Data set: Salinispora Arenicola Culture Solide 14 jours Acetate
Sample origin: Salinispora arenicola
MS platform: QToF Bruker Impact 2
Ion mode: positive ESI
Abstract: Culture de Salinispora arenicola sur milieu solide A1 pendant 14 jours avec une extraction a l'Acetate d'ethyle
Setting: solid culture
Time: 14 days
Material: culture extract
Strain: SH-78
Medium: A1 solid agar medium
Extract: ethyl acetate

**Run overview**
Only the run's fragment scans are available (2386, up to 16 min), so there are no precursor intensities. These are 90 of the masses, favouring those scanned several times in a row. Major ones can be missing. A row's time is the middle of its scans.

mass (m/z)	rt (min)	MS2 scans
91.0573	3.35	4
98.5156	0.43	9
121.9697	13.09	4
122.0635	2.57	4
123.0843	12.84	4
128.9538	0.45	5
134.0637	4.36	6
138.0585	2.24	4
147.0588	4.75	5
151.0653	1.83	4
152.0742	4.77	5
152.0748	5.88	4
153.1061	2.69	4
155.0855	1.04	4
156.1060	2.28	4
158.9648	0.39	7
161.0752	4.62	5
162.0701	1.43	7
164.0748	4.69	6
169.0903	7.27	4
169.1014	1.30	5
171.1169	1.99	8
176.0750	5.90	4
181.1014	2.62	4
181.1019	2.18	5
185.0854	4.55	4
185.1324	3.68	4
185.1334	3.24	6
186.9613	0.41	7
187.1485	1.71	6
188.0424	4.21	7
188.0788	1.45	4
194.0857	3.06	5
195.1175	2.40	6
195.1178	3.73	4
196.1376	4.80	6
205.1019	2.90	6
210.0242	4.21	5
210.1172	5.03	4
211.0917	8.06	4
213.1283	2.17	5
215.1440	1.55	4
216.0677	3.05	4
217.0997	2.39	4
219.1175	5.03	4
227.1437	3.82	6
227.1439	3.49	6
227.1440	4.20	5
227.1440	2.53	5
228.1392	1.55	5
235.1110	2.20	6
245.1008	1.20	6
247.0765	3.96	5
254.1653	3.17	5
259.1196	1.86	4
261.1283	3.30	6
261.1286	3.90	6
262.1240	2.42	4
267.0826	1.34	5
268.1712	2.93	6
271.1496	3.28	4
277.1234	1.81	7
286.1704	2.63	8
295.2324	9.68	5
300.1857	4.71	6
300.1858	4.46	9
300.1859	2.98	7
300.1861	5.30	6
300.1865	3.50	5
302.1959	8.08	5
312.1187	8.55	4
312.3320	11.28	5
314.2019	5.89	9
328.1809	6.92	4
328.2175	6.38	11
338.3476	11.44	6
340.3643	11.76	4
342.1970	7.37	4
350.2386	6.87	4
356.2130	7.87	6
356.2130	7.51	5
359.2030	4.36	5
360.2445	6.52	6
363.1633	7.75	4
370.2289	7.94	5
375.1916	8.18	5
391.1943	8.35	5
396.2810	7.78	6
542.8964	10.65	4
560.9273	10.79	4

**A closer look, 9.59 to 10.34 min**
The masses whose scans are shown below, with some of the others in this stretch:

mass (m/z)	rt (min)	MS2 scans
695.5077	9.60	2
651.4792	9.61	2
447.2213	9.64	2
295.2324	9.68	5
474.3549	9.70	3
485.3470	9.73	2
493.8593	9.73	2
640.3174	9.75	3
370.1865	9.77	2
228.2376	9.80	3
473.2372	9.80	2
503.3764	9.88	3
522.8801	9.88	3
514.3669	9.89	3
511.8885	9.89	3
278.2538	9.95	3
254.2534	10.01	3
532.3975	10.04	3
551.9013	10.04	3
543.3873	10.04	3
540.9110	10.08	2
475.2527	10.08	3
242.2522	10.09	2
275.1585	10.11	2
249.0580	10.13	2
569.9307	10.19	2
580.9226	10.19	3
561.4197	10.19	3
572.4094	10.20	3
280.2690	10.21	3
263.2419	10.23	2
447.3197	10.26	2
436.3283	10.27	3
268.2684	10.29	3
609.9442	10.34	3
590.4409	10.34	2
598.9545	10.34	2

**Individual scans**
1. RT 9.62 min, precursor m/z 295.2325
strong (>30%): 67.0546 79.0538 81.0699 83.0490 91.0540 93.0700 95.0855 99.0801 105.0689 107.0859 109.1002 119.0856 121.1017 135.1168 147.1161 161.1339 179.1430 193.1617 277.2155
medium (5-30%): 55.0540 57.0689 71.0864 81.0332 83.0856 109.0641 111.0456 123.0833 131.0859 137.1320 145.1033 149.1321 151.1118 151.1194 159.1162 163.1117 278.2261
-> Tentative composition C18H31O3+. A better scan would help confirm this. (p = 0.71).
Peak formulas, by exact mass:
  277.2155 C18H29O2+ (loss of H2O)
  179.1430 C12H19O+
  163.1117 C11H15O+
  159.1162 C12H15+
  151.1118 C10H15O+
  149.1321 C11H17+
  147.1161 C11H15+
  137.1320 C10H17+
  135.1168 C10H15+
  131.0859 C10H11+
  121.1017 C9H13+
  119.0856 C9H11+
  109.1002 C8H13+
  109.0641 C7H9O+
  107.0859 C8H11+
  105.0689 C8H9+
  99.0801 C6H11O+
  95.0855 C7H11+
  93.0700 C7H9+
  91.0540 C7H7+
  83.0856 C6H11+
  83.0490 C5H7O+
  81.0699 C6H9+
  81.0332 C5H5O+
  79.0538 C6H7+
  71.0864 C5H11+
  67.0546 C5H7+
  57.0689 C4H9+
  55.0540 C4H7+

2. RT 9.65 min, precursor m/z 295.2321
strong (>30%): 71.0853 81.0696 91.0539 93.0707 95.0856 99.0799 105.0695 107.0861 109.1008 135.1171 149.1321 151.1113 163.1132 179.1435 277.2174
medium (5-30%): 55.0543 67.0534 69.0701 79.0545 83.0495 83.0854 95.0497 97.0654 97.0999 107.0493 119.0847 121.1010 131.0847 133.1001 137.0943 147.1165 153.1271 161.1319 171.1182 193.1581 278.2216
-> Tentative composition C18H31O3+. A better scan would help confirm this. (p = 0.78).
Peak formulas, by exact mass:
  277.2174 C18H29O2+ (loss of H2O)
  193.1581 C13H21O+
  179.1435 C12H19O+
  161.1319 C12H17+
  153.1271 C10H17O+
  151.1113 C10H15O+
  149.1321 C11H17+
  147.1165 C11H15+
  135.1171 C10H15+
  133.1001 C10H13+
  131.0847 C10H11+
  121.1010 C9H13+
  119.0847 C9H11+
  109.1008 C8H13+
  107.0861 C8H11+
  107.0493 C7H7O+
  105.0695 C8H9+
  99.0799 C6H11O+
  97.0654 C6H9O+
  95.0856 C7H11+
  95.0497 C6H7O+
  93.0707 C7H9+
  91.0539 C7H7+
  83.0854 C6H11+
  83.0495 C5H7O+
  81.0696 C6H9+
  79.0545 C6H7+
  71.0853 C5H11+
  69.0701 C5H9+
  67.0534 C5H7+
  55.0543 C4H7+

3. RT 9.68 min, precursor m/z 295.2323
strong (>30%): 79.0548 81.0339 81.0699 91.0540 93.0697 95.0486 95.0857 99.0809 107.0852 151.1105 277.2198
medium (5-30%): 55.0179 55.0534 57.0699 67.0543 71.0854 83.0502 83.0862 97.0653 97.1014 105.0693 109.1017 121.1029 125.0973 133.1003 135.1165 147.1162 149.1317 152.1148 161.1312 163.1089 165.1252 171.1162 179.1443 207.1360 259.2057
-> Tentative composition C18H31O3+. (p = 0.80).
Peak formulas, by exact mass:
  259.2057 C18H27O+ (loss of 2 H2O)
  179.1443 C12H19O+
  149.1317 C11H17+
  147.1162 C11H15+
  135.1165 C10H15+
  133.1003 C10H13+
  125.0973 C8H13O+
  109.1017 C8H13+
  107.0852 C8H11+
  105.0693 C8H9+
  99.0809 C6H11O+
  97.1014 C7H13+
  97.0653 C6H9O+
  95.0857 C7H11+
  95.0486 C6H7O+
  93.0697 C7H9+
  91.0540 C7H7+
  83.0862 C6H11+
  83.0502 C5H7O+
  81.0699 C6H9+
  81.0339 C5H5O+
  79.0548 C6H7+
  71.0854 C5H11+
  67.0543 C5H7+
  57.0699 C4H9+
  55.0534 C4H7+
  55.0179 C3H3O+

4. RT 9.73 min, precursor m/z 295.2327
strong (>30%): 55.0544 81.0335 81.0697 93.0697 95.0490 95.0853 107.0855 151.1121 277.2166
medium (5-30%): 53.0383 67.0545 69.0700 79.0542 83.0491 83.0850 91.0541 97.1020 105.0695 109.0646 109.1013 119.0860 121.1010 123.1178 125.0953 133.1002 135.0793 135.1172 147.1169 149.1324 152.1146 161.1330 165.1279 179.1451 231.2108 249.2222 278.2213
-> Tentative composition C18H31O3+. A better scan would help confirm this. (p = 0.76).
Peak formulas, by exact mass:
  277.2166 C18H29O2+ (loss of H2O)
  249.2222 C17H29O+ (loss of CH2O2)
  231.2108 C17H27+ (loss of CH2O2 + H2O)
  165.1279 C11H17O+
  161.1330 C12H17+
  151.1121 C10H15O+
  149.1324 C11H17+
  147.1169 C11H15+
  135.1172 C10H15+
  135.0793 C9H11O+
  133.1002 C10H13+
  125.0953 C8H13O+
  123.1178 C9H15+
  121.1010 C9H13+
  119.0860 C9H11+
  109.1013 C8H13+
  109.0646 C7H9O+
  107.0855 C8H11+
  105.0695 C8H9+
  97.1020 C7H13+
  95.0853 C7H11+
  95.0490 C6H7O+
  93.0697 C7H9+
  91.0541 C7H7+
  83.0850 C6H11+
  83.0491 C5H7O+
  81.0697 C6H9+
  81.0335 C5H5O+
  79.0542 C6H7+
  69.0700 C5H9+
  67.0545 C5H7+
  55.0544 C4H7+
  53.0383 C4H5+

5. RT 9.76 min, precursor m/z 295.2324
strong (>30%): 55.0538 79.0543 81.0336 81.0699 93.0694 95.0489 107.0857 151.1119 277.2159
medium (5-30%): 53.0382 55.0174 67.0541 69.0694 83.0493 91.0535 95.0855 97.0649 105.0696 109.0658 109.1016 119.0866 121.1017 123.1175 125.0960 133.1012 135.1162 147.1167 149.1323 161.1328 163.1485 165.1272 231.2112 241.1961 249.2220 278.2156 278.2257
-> Tentative composition C18H31O3+. A better scan would help confirm this. (p = 0.76).
Peak formulas, by exact mass:
  278.2257 C18H30O2+•
  277.2159 C18H29O2+ (loss of H2O)
  249.2220 C17H29O+ (loss of CH2O2)
  241.1961 C18H25+ (loss of 3 H2O)
  231.2112 C17H27+ (loss of CH2O2 + H2O)
  165.1272 C11H17O+
  163.1485 C12H19+
  161.1328 C12H17+
  151.1119 C10H15O+
  149.1323 C11H17+
  147.1167 C11H15+
  135.1162 C10H15+
  133.1012 C10H13+
  125.0960 C8H13O+
  123.1175 C9H15+
  121.1017 C9H13+
  119.0866 C9H11+
  109.1016 C8H13+
  109.0658 C7H9O+
  107.0857 C8H11+
  105.0696 C8H9+
  97.0649 C6H9O+
  95.0855 C7H11+
  95.0489 C6H7O+
  93.0694 C7H9+
  91.0535 C7H7+
  83.0493 C5H7O+
  81.0699 C6H9+
  81.0336 C5H5O+
  79.0543 C6H7+
  69.0694 C5H9+
  67.0541 C5H7+
  55.0538 C4H7+
  55.0174 C3H3O+
  53.0382 C4H5+

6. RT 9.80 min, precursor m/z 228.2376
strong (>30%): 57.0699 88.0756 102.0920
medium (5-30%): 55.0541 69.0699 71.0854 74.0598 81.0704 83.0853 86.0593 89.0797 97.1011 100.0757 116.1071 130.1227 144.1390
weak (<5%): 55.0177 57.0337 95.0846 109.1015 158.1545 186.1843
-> Tentatively Tetradecanamide, CCCCCCCCCCCCCC(N)=O or a related isomer (C14H29NO, [M+H]+). (p = 0.58).
Structure candidates for C14H29NO [M+H]+, most likely first:
  Tetradecanamide, CCCCCCCCCCCCCC(N)=O (0.32)
  other (0.68)
Peak formulas, by exact mass:
  186.1843 C11H24NO+ (loss of C3H6)
  158.1545 C9H20NO+ (loss of C5H10)
  144.1390 C8H18NO+ (loss of C6H12)
  130.1227 C7H16NO+ (loss of C7H14)
  116.1071 C6H14NO+
  109.1015 C8H13+
  102.0920 C5H12NO+
  100.0757 C5H10NO+
  97.1011 C7H13+
  95.0846 C7H11+
  88.0756 C4H10NO+
  86.0593 C4H8NO+
  83.0853 C6H11+
  81.0704 C6H9+
  74.0598 C3H8NO+
  71.0854 C5H11+
  69.0699 C5H9+
  57.0699 C4H9+
  57.0337 C3H5O+
  55.0541 C4H7+
  55.0177 C3H3O+

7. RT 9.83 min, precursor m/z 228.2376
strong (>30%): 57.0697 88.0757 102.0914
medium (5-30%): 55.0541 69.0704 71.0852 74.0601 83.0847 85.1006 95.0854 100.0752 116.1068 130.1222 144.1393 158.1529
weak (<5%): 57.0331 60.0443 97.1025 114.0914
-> Tentatively Tetradecanamide, CCCCCCCCCCCCCC(N)=O or a related isomer (C14H29NO, [M+H]+). (p = 0.58).
Structure candidates for C14H29NO [M+H]+, most likely first:
  Tetradecanamide, CCCCCCCCCCCCCC(N)=O (0.24)
  other (0.76)
Peak formulas, by exact mass:
  158.1529 C9H20NO+ (loss of C5H10)
  144.1393 C8H18NO+ (loss of C6H12)
  130.1222 C7H16NO+ (loss of C7H14)
  116.1068 C6H14NO+
  114.0914 C6H12NO+
  102.0914 C5H12NO+
  100.0752 C5H10NO+
  95.0854 C7H11+
  88.0757 C4H10NO+
  85.1006 C6H13+
  83.0847 C6H11+
  74.0601 C3H8NO+
  71.0852 C5H11+
  69.0704 C5H9+
  60.0443 C2H6NO+
  57.0697 C4H9+
  57.0331 C3H5O+
  55.0541 C4H7+

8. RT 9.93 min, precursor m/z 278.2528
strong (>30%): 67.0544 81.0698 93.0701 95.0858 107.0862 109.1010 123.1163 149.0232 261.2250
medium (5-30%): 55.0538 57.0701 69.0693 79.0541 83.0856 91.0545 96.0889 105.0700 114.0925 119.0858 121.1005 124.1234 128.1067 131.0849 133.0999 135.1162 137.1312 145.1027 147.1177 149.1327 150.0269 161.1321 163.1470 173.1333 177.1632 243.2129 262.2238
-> Ion formula C18H32NO+; adduct and structure open. (p = 0.98).
Peak formulas, by exact mass:
  177.1632 C13H21+
  163.1470 C12H19+
  161.1321 C12H17+
  149.1327 C11H17+
  147.1177 C11H15+
  135.1162 C10H15+
  131.0849 C10H11+
  128.1067 C7H14NO+
  123.1163 C9H15+
  121.1005 C9H13+
  119.0858 C9H11+
  109.1010 C8H13+
  107.0862 C8H11+
  105.0700 C8H9+
  95.0858 C7H11+
  93.0701 C7H9+
  91.0545 C7H7+
  83.0856 C6H11+
  81.0698 C6H9+
  79.0541 C6H7+
  69.0693 C5H9+
  67.0544 C5H7+
  57.0701 C4H9+
  55.0538 C4H7+

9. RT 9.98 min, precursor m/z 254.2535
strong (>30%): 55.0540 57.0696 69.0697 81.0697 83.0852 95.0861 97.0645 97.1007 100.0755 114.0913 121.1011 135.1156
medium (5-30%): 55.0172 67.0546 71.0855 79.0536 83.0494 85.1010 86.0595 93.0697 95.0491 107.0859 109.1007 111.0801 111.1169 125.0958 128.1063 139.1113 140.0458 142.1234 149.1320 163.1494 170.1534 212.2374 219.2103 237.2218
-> C16H32NO+; most likely C16H31NO as [M+H]+. No structure assigned. (p = 0.70).
Peak formulas, by exact mass:
  237.2218 C16H29O+ (loss of NH3)
  219.2103 C16H27+ (loss of H2O + NH3)
  212.2374 C14H30N+ (loss of C2H2O)
  170.1534 C10H20NO+ (loss of C6H12)
  142.1234 C8H16NO+
  139.1113 C9H15O+
  128.1063 C7H14NO+
  125.0958 C8H13O+
  121.1011 C9H13+
  114.0913 C6H12NO+
  111.1169 C8H15+
  111.0801 C7H11O+
  109.1007 C8H13+
  107.0859 C8H11+
  100.0755 C5H10NO+
  97.1007 C7H13+
  97.0645 C6H9O+
  95.0861 C7H11+
  95.0491 C6H7O+
  93.0697 C7H9+
  86.0595 C4H8NO+
  85.1010 C6H13+
  83.0852 C6H11+
  83.0494 C5H7O+
  81.0697 C6H9+
  79.0536 C6H7+
  71.0855 C5H11+
  69.0697 C5H9+
  67.0546 C5H7+
  57.0696 C4H9+
  55.0540 C4H7+
  55.0172 C3H3O+

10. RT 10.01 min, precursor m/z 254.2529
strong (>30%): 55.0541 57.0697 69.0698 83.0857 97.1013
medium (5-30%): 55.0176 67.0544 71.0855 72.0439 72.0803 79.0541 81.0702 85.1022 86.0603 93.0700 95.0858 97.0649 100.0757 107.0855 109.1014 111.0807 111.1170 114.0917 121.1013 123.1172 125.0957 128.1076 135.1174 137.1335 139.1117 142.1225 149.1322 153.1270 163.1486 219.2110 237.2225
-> Tentative composition C16H32NO+. A better scan would help confirm this. (p = 0.75).
Peak formulas, by exact mass:
  237.2225 C16H29O+ (loss of NH3)
  219.2110 C16H27+ (loss of H2O + NH3)
  153.1270 C10H17O+
  142.1225 C8H16NO+
  139.1117 C9H15O+
  137.1335 C10H17+
  135.1174 C10H15+
  128.1076 C7H14NO+
  125.0957 C8H13O+
  123.1172 C9H15+
  121.1013 C9H13+
  114.0917 C6H12NO+
  111.1170 C8H15+
  111.0807 C7H11O+
  109.1014 C8H13+
  107.0855 C8H11+
  100.0757 C5H10NO+
  97.1013 C7H13+
  97.0649 C6H9O+
  95.0858 C7H11+
  93.0700 C7H9+
  86.0603 C4H8NO+
  85.1022 C6H13+
  83.0857 C6H11+
  81.0702 C6H9+
  79.0541 C6H7+
  72.0803 C4H10N+
  72.0439 C3H6NO+
  71.0855 C5H11+
  69.0698 C5H9+
  67.0544 C5H7+
  57.0697 C4H9+
  55.0541 C4H7+
  55.0176 C3H3O+

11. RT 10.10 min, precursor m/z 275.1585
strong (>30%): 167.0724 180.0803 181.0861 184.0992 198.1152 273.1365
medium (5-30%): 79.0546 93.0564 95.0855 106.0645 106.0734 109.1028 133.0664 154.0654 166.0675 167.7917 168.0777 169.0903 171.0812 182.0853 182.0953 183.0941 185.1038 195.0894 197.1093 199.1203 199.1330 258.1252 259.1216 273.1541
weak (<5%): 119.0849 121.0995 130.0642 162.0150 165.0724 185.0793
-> C19H19N2+; most likely C19H18N2 as [M+H]+. No structure assigned. (p = 0.75).
Structure candidates for C19H18N2 [M+H]+, most likely first:
  2-N-(2-methylphenyl)-1-N-phenylbenzene-1,2-diamine, Cc1ccccc1Nc1ccccc1Nc1ccccc1 (0.13)
  PTPD, Cc1ccccc1Nc1ccc(Nc2ccccc2)cc1 (0.04)
  2-N-(4-methylphenyl)-1-N-phenylbenzene-1,2-diamine, Cc1ccc(Nc2ccccc2Nc2ccccc2)cc1 (0.04)
  other (0.79)
Peak formulas, by exact mass:
  259.1216 C18H15N2+ (loss of CH4)
  198.1152 C13H14N2+•
  184.0992 C12H12N2+•
  182.0953 C13H12N+ (loss of C6H7N)
  180.0803 C13H10N+ (loss of C6H9N)
  167.0724 C12H9N+•
  154.0654 C11H8N+
  130.0642 C9H8N+
  119.0849 C9H11+
  106.0645 C7H8N+
  95.0855 C7H11+
  79.0546 C6H7+

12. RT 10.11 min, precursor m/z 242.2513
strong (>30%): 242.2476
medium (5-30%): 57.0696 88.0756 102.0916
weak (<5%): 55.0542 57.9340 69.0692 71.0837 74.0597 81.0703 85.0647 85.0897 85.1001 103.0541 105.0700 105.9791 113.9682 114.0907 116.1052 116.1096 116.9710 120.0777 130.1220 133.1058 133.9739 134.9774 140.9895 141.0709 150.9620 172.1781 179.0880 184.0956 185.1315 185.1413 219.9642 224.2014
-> Tentative composition C15H32NO+. (p = 0.61).
Structure candidates for C15H31NO [M+H]+, most likely first:
  Pentadecanamide, CCCCCCCCCCCCCCC(N)=O (0.40)
  other (0.60)
Peak formulas, by exact mass:
  242.2476 precursor
  130.1220 C7H16NO+
  114.0907 C6H12NO+
  102.0916 C5H12NO+
  88.0756 C4H10NO+
  85.1001 C6H13+
  85.0647 C5H9O+
  81.0703 C6H9+
  74.0597 C3H8NO+
  69.0692 C5H9+
  57.0696 C4H9+
  55.0542 C4H7+

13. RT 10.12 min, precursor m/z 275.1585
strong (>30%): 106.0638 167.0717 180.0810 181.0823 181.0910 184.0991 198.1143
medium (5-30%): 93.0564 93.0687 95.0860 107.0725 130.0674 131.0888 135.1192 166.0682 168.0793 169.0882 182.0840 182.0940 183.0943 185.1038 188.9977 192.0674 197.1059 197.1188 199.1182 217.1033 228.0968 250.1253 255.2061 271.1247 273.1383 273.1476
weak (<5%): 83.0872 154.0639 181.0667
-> C19H19N2+; most likely C19H18N2 as [M+H]+. No structure assigned. (p = 0.75).
Structure candidates for C19H18N2 [M+H]+, most likely first:
  2-N-(2-methylphenyl)-1-N-phenylbenzene-1,2-diamine, Cc1ccccc1Nc1ccccc1Nc1ccccc1 (0.13)
  PTPD, Cc1ccccc1Nc1ccc(Nc2ccccc2)cc1 (0.04)
  2-N-(4-methylphenyl)-1-N-phenylbenzene-1,2-diamine, Cc1ccc(Nc2ccccc2Nc2ccccc2)cc1 (0.04)
  other (0.79)
Peak formulas, by exact mass:
  198.1143 C13H14N2+•
  184.0991 C12H12N2+•
  180.0810 C13H10N+ (loss of C6H9N)
  169.0882 C12H11N+•
  167.0717 C12H9N+•
  95.0860 C7H11+

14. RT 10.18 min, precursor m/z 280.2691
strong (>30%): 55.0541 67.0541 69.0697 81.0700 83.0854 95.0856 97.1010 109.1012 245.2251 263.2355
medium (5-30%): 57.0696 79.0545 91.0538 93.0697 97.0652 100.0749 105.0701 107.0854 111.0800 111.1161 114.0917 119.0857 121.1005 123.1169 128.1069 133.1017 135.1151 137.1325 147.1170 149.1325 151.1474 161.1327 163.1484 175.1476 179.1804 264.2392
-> A weak lead: FA 18:2 amide, C18H33NO, [M+H]+. A better scan would help confirm this. (p = 0.61).
Peak formulas, by exact mass:
  263.2355 C18H31O+ (loss of NH3)
  245.2251 C18H29+ (loss of H2O + NH3)
  179.1804 C13H23+
  163.1484 C12H19+
  151.1474 C11H19+
  149.1325 C11H17+
  147.1170 C11H15+
  137.1325 C10H17+
  133.1017 C10H13+
  128.1069 C7H14NO+
  123.1169 C9H15+
  121.1005 C9H13+
  119.0857 C9H11+
  114.0917 C6H12NO+
  111.1161 C8H15+
  111.0800 C7H11O+
  109.1012 C8H13+
  107.0854 C8H11+
  105.0701 C8H9+
  100.0749 C5H10NO+
  97.1010 C7H13+
  97.0652 C6H9O+
  95.0856 C7H11+
  93.0697 C7H9+
  91.0538 C7H7+
  83.0854 C6H11+
  81.0700 C6H9+
  79.0545 C6H7+
  69.0697 C5H9+
  67.0541 C5H7+
  57.0696 C4H9+
  55.0541 C4H7+

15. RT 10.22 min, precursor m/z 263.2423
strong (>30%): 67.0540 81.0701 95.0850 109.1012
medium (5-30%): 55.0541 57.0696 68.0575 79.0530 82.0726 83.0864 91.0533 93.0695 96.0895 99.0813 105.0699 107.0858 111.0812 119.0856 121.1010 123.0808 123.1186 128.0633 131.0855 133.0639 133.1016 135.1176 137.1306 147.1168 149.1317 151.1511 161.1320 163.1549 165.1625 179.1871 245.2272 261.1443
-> Appears at about the same time as scan 14, and together they fit one molecule, C18H33NO, as [M+H]+ there and [M+H-NH3]+ here. The ion is then C18H31O+.
Peak formulas, by exact mass:
  245.2272 C18H29+ (loss of H2O)
  161.1320 C12H17+
  149.1317 C11H17+
  147.1168 C11H15+
  135.1176 C10H15+
  133.1016 C10H13+
  131.0855 C10H11+
  123.0808 C8H11O+
  121.1010 C9H13+
  119.0856 C9H11+
  111.0812 C7H11O+
  109.1012 C8H13+
  107.0858 C8H11+
  105.0699 C8H9+
  99.0813 C6H11O+
  95.0850 C7H11+
  93.0695 C7H9+
  91.0533 C7H7+
  83.0864 C6H11+
  81.0701 C6H9+
  67.0540 C5H7+
  57.0696 C4H9+
  55.0541 C4H7+

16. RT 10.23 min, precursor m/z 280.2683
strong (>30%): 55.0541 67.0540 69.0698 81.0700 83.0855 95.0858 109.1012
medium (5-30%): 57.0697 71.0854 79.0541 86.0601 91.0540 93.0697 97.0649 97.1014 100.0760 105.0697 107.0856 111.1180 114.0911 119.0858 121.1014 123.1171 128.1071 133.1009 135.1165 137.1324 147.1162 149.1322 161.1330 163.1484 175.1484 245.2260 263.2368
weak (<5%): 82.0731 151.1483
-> A weak lead: FA 18:2 amide, C18H33NO, [M+H]+. (p = 0.66).
Peak formulas, by exact mass:
  263.2368 C18H31O+ (loss of NH3)
  245.2260 C18H29+ (loss of H2O + NH3)
  163.1484 C12H19+
  151.1483 C11H19+
  149.1322 C11H17+
  147.1162 C11H15+
  137.1324 C10H17+
  135.1165 C10H15+
  133.1009 C10H13+
  128.1071 C7H14NO+
  123.1171 C9H15+
  121.1014 C9H13+
  119.0858 C9H11+
  114.0911 C6H12NO+
  109.1012 C8H13+
  107.0856 C8H11+
  105.0697 C8H9+
  100.0760 C5H10NO+
  97.1014 C7H13+
  97.0649 C6H9O+
  95.0858 C7H11+
  93.0697 C7H9+
  91.0540 C7H7+
  86.0601 C4H8NO+
  83.0855 C6H11+
  81.0700 C6H9+
  79.0541 C6H7+
  71.0854 C5H11+
  69.0698 C5H9+
  67.0540 C5H7+
  57.0697 C4H9+
  55.0541 C4H7+

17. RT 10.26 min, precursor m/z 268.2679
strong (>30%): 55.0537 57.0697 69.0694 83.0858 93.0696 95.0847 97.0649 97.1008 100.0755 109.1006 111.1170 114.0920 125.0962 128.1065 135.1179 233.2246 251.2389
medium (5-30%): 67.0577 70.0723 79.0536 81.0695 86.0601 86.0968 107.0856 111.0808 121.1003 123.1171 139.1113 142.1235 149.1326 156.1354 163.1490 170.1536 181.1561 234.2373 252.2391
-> Ion formula C17H34NO+; adduct and structure open. (p = 1.00).
Peak formulas, by exact mass:
  170.1536 C10H20NO+ (loss of C7H14)
  142.1235 C8H16NO+
  139.1113 C9H15O+
  135.1179 C10H15+
  128.1065 C7H14NO+
  125.0962 C8H13O+
  123.1171 C9H15+
  121.1003 C9H13+
  114.0920 C6H12NO+
  111.1170 C8H15+
  111.0808 C7H11O+
  109.1006 C8H13+
  107.0856 C8H11+
  100.0755 C5H10NO+
  97.1008 C7H13+
  97.0649 C6H9O+
  95.0847 C7H11+
  93.0696 C7H9+
  86.0968 C5H12N+
  86.0601 C4H8NO+
  83.0858 C6H11+
  81.0695 C6H9+
  79.0536 C6H7+
  69.0694 C5H9+
  57.0697 C4H9+
  55.0537 C4H7+

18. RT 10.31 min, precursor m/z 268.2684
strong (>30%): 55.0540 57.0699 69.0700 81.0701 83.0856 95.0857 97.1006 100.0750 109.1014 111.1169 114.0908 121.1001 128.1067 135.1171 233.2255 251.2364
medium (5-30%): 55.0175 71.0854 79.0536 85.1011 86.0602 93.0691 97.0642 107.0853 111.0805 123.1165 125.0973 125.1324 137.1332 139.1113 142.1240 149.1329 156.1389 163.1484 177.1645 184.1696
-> Ion formula C17H34NO+; adduct and structure open. (p = 1.00).
Peak formulas, by exact mass:
  251.2364 C17H31O+ (loss of NH3)
  233.2255 C17H29+ (loss of H2O + NH3)
  184.1696 C11H22NO+ (loss of C6H12)
  156.1389 C9H18NO+
  139.1113 C9H15O+
  137.1332 C10H17+
  135.1171 C10H15+
  128.1067 C7H14NO+
  125.1324 C9H17+
  125.0973 C8H13O+
  123.1165 C9H15+
  121.1001 C9H13+
  114.0908 C6H12NO+
  111.1169 C8H15+
  111.0805 C7H11O+
  109.1014 C8H13+
  107.0853 C8H11+
  100.0750 C5H10NO+
  97.1006 C7H13+
  97.0642 C6H9O+
  95.0857 C7H11+
  93.0691 C7H9+
  86.0602 C4H8NO+
  85.1011 C6H13+
  83.0856 C6H11+
  81.0701 C6H9+
  79.0536 C6H7+
  71.0854 C5H11+
  69.0700 C5H9+
  57.0699 C4H9+
  55.0540 C4H7+
  55.0175 C3H3O+

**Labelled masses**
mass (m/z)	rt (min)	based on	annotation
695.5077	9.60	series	likely a PEG-type polymer or detergent, in a series with steps of C2H4O
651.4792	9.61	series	likely a PEG-type polymer or detergent, in a series with steps of C2H4O
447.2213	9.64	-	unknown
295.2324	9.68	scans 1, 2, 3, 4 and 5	tentatively C18H31O3+
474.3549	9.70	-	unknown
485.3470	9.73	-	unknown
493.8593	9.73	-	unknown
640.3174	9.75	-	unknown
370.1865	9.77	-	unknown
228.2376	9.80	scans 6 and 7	tentatively Tetradecanamide or an isomer, C14H29NO [M+H]+, usually a lab contaminant
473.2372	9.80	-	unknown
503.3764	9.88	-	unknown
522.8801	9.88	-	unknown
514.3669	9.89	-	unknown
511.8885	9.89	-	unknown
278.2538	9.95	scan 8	C18H32NO+
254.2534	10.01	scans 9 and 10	probably C16H31NO [M+H]+
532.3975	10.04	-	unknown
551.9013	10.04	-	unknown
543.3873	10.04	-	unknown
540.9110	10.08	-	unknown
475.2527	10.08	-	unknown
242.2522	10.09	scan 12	tentatively C15H32NO+
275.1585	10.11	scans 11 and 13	probably C19H18N2 [M+H]+
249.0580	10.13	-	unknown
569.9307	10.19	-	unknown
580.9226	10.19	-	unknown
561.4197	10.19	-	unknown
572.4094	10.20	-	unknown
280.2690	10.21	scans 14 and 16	tentatively FA 18:2 amide, C18H33NO [M+H]+
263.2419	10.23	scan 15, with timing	probably [M+H-NH3]+ of the molecule that gives 280.2690 (tentatively FA 18:2 amide)
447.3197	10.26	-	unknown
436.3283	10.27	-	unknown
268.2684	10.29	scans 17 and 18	C17H34NO+
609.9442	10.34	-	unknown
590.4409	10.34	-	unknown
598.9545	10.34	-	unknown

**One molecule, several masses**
- At 10.21 min, 2 masses probably come from one molecule, tentatively FA 18:2 amide (C18H33NO): 280.2690 [M+H]+ and 263.2419 [M+H-NH3]+.